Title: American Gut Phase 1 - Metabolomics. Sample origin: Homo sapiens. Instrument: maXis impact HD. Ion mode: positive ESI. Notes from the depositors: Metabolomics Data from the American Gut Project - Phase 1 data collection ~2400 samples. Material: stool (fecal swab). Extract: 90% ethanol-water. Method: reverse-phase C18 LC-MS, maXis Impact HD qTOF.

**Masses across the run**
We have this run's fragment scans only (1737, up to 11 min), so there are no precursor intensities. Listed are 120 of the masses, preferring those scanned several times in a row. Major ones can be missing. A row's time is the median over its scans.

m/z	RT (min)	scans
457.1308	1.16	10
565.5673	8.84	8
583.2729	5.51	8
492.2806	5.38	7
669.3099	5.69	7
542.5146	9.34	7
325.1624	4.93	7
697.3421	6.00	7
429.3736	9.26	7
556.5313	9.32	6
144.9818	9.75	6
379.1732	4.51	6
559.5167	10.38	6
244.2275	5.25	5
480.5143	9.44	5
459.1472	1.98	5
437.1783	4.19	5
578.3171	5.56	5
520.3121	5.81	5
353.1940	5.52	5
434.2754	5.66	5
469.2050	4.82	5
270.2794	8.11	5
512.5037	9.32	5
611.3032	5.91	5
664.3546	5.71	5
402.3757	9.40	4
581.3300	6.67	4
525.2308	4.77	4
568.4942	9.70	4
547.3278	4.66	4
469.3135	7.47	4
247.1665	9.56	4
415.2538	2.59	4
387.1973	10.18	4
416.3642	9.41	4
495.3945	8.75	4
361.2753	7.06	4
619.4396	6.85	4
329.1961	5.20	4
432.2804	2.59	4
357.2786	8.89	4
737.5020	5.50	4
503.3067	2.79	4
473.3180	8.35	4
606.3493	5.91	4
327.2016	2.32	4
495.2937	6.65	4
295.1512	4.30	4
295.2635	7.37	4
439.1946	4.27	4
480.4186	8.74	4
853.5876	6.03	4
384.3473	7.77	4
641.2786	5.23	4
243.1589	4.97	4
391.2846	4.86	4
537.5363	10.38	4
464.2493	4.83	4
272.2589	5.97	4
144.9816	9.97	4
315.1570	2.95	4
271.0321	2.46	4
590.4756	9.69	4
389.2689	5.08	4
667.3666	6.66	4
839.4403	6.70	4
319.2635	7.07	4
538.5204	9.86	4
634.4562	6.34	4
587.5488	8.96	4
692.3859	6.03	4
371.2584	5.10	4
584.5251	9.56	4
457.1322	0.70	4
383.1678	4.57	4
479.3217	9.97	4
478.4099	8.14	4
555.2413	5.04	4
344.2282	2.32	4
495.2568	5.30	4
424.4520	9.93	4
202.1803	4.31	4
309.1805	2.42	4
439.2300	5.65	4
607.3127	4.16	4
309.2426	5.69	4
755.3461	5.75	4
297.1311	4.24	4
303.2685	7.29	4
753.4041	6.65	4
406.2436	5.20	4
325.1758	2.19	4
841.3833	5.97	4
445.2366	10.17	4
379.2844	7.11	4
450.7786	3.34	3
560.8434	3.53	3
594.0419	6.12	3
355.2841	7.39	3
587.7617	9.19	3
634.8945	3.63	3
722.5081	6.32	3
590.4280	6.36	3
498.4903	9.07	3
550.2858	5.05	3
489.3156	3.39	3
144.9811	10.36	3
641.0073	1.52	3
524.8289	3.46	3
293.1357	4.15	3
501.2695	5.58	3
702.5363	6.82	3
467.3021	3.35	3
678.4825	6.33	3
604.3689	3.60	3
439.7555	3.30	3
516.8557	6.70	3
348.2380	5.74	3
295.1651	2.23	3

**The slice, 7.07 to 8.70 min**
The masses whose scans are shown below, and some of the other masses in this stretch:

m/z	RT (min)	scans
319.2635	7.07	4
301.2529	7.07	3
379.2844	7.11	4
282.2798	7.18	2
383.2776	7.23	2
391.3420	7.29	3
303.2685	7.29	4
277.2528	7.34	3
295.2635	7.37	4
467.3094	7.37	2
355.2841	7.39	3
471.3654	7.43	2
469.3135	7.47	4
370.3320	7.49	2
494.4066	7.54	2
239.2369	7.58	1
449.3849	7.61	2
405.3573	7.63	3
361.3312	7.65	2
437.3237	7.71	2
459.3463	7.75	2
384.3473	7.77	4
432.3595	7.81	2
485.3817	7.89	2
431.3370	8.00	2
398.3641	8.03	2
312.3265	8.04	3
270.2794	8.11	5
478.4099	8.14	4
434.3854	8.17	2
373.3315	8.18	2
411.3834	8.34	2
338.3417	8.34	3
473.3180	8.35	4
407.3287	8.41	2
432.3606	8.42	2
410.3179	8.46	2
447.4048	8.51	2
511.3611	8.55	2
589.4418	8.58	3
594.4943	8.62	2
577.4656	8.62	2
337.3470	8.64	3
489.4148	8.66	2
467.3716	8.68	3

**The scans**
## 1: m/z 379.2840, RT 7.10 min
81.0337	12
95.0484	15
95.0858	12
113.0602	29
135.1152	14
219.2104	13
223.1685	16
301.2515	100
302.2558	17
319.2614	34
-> Composition C23H39O4+; not identified further.
Peak assignments:
  319.2614 C21H35O2+
  301.2515 C21H33O+
  223.1685 C14H23O2+
  219.2104 C16H27+
  113.0602 C6H9O2+
  95.0858 C7H11+
  95.0484 C6H7O+
  81.0337 C5H5O+

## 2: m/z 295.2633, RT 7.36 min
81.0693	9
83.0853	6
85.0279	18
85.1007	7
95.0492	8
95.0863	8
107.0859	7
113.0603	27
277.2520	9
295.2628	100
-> Composition C19H35O2+; not identified further.
Peak assignments:
  295.2628 C19H35O2+ precursor
  277.2520 C19H33O+
  113.0603 C6H9O2+
  107.0859 C8H11+
  95.0863 C7H11+
  95.0492 C6H7O+
  85.1007 C6H13+
  85.0279 C4H5O2+
  83.0853 C6H11+
  81.0693 C6H9+

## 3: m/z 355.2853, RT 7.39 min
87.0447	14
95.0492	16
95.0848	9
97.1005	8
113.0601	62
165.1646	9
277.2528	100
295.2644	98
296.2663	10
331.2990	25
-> Likely formula C21H38O4 ([M+H]+, ion C21H39O4+).
Peak assignments:
  295.2644 C19H35O2+
  277.2528 C19H33O+
  165.1646 C12H21+
  113.0601 C6H9O2+
  97.1005 C7H13+
  95.0848 C7H11+
  95.0492 C6H7O+
  87.0447 C4H7O2+
Chance of each structure for C21H38O4 [M+H]+:
  0.45 Persenone B, CCCCCCCCCCCCCC=CC(=O)CC(O)COC(C)=O
  0.03 C=CCCCCCCCC(O)C1CC(OC(C)=O)C(CCCCC)O1
  0.52 none of these

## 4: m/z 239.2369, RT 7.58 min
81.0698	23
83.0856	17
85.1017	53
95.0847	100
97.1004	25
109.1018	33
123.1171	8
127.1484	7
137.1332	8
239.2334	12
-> Composition C16H31O+; not identified further. Class: Fatty Acyls.
Peak assignments:
  137.1332 C10H17+
  127.1484 C9H19+
  123.1171 C9H15+
  109.1018 C8H13+
  97.1004 C7H13+
  95.0847 C7H11+
  85.1017 C6H13+
  83.0856 C6H11+
  81.0698 C6H9+

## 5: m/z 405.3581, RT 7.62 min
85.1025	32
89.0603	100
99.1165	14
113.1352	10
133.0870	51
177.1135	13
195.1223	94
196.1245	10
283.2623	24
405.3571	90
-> Composition C23H49O5+; not identified further. Class: Organooxygen compounds.
Peak assignments:
  405.3571 C23H49O5+ precursor
  195.1223 C8H19O5+
  99.1165 C7H15+

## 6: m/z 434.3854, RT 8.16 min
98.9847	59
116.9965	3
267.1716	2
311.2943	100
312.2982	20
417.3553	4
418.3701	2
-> Composition C24H52NO5+; not identified further. Some main peaks are unassigned, so the spectrum may be mixed.

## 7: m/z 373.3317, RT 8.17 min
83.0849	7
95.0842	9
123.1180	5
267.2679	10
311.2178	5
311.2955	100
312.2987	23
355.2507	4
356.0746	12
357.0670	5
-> Likely formula C22H44O4 ([M+H]+, ion C22H45O4+). A better scan would help confirm this.
Peak assignments:
  311.2955 C20H39O2+
  267.2679 C18H35O+
  83.0849 C6H11+
Chance of each structure for C22H44O4 [M+H]+:
  0.35 2-(2-hydroxyethoxy)ethyl octadecanoate, CCCCCCCCCCCCCCCCCC(=O)OCCOCCO
  0.15 2-(2-hydroxyethoxy)ethyl 16-methylheptadecanoate, CC(C)CCCCCCCCCCCCCCC(=O)OCCOCCO
  0.06 2-(2-hydroxyethoxy)ethyl 2-octyldecanoate, CCCCCCCCC(CCCCCCCC)C(=O)OCCOCCO
  0.44 none of these

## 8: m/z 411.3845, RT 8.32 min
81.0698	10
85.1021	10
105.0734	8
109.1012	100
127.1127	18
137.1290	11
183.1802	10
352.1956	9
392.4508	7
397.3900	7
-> Ion formula probably C26H51O3+.
Peak assignments:
  127.1127 C8H15O+
  109.1012 C8H13+
  85.1021 C6H13+
  81.0698 C6H9+
Chance of each structure for C26H50O3 [M+H]+:
  0.16 4-(oxolan-2-yl)butan-2-yl octadecanoate, CCCCCCCCCCCCCCCCCC(=O)OC(C)CCC1CCCO1
  0.04 6-(oxiran-2-yl)hexyl octadecanoate, CCCCCCCCCCCCCCCCCC(=O)OCCCCCCC1CO1
  0.80 none of these

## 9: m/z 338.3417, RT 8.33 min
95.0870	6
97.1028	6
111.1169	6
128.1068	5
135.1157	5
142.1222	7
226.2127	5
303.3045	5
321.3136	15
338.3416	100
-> Probably FA 22:1 amide, C22H43NO, as [M+H]+.

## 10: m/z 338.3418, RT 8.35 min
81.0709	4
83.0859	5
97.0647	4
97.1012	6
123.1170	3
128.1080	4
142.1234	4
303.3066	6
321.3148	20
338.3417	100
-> Tentatively the lipid FA 22:1 amide (C22H43NO, [M+H]+).
Peak assignments:
  338.3417 C22H44NO+ precursor
  321.3148 C22H41O+
  303.3066 C22H39+
  142.1234 C8H16NO+
  128.1080 C7H14NO+
  123.1170 C9H15+
  97.1012 C7H13+
  97.0647 C6H9O+
  83.0859 C6H11+
  81.0709 C6H9+

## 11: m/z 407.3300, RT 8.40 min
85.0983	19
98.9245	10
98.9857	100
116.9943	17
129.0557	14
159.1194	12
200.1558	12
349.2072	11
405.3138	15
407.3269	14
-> Ion formula probably C22H48O4P+. A better scan would help confirm this. Some main peaks are unassigned, so the spectrum may be mixed.

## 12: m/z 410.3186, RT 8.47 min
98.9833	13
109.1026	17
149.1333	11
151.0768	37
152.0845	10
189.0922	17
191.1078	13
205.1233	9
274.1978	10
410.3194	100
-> Low-mass fragments fit 149.1333 C11H17+.

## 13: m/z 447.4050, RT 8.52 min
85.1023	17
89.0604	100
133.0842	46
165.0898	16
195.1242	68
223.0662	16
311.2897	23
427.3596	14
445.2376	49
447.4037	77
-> Composition C26H55O5+; not identified further. A better scan would help confirm this.

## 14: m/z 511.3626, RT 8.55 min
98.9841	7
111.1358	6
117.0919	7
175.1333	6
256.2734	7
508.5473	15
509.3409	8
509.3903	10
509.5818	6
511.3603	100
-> Low-mass fragments fit 117.0919 C6H13O2+.

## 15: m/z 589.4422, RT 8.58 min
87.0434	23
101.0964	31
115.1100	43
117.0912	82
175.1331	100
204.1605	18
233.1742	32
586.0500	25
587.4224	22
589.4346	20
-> Ion formula probably C36H61O6+. A better scan would help confirm this.
Peak assignments:
  233.1742 C12H25O4+
  175.1331 C9H19O3+
  117.0912 C6H13O2+
  101.0964 C6H13O+
  87.0434 C4H7O2+

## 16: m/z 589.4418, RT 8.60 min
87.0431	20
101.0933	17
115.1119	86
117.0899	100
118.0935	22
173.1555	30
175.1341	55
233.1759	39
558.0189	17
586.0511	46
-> Ion formula probably C36H61O6+. A better scan would help confirm this.

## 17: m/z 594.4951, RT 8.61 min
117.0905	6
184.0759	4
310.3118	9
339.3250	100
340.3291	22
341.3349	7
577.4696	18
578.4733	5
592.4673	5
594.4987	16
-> Likely formula C32H64O8 ([M+NH4]+, ion C32H68NO8+). Some main peaks are unassigned, so the spectrum may be mixed.

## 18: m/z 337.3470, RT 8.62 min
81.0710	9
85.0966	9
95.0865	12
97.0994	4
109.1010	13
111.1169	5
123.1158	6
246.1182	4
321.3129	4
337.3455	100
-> Ion formula probably C23H45O+. A better scan would help confirm this.

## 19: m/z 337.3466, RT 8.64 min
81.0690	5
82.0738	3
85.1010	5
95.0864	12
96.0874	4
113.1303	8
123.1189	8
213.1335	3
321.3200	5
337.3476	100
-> Ion formula probably C23H45O+. A better scan would help confirm this.

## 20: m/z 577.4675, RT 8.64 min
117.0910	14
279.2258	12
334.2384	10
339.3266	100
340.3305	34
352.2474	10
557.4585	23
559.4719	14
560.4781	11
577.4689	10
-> Comes out with scan 17, and the two masses fit one molecule, C32H64O8, as [M+NH4]+ there and [M+H]+ here. The ion is then C32H65O8+.
Peak assignments:
  577.4689 C32H65O8+ precursor
  339.3266 C22H43O2+
  117.0910 C6H13O2+
Chance of each structure for C32H64O8 [M+H]+:
  0.11 CCCCCCCCCCCCCCCCCC(=O)OCCCCOCCOCCOCCOCCOCCO
  0.89 none of these

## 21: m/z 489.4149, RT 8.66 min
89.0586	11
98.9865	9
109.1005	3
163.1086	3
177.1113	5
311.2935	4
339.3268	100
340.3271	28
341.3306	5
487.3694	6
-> Ion formula probably C28H57O6+. A better scan would help confirm this.
Peak assignments:
  339.3268 C22H43O2+

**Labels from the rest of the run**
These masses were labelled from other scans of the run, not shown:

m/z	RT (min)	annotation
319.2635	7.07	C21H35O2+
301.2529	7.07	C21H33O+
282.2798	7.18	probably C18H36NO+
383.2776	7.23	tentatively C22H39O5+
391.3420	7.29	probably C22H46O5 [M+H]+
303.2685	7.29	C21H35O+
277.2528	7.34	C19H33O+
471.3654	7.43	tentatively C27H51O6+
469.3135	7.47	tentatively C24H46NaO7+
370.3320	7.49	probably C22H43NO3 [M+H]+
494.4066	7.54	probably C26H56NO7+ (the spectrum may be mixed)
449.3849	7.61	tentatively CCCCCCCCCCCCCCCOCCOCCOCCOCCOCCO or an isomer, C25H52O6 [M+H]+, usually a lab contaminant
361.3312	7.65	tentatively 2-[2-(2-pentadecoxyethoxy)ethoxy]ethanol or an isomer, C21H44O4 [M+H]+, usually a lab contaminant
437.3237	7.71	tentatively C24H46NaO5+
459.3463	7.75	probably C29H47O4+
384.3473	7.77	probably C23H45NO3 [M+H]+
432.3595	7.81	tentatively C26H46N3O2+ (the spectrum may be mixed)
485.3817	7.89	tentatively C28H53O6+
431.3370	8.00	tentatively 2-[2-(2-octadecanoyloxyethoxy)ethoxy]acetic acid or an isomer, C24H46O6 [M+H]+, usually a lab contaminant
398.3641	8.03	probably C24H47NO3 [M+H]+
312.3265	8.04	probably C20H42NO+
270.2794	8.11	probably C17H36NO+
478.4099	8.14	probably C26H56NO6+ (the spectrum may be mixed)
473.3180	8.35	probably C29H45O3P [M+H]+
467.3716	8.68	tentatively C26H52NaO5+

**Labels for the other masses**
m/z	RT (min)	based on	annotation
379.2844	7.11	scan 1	C23H39O4+
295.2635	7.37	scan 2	C19H35O2+
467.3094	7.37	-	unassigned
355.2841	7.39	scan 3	probably C21H38O4 [M+H]+
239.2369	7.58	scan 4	C16H31O+
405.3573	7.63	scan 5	C23H49O5+
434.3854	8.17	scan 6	probably C24H52NO5+ (the spectrum may be mixed)
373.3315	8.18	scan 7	probably C22H44O4 [M+H]+
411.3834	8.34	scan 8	tentatively C26H51O3+
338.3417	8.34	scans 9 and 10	likely FA 22:1 amide, C22H43NO [M+H]+, usually a lab contaminant
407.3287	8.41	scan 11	tentatively C22H48O4P+ (the spectrum may be mixed)
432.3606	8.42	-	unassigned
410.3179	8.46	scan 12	unassigned
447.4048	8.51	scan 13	probably C26H55O5+
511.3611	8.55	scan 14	unassigned
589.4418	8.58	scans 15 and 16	tentatively C36H61O6+
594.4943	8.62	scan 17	probably C32H64O8 [M+NH4]+ (the spectrum may be mixed)
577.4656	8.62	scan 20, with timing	probably [M+H]+ of the molecule that gives 594.4943 (C32H64O8)
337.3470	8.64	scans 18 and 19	tentatively C23H45O+
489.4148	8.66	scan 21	tentatively C28H57O6+

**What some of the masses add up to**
- At 8.62 min, 2 masses probably come from one molecule, C32H64O8: 594.4943 [M+NH4]+ and 577.4656 [M+H]+.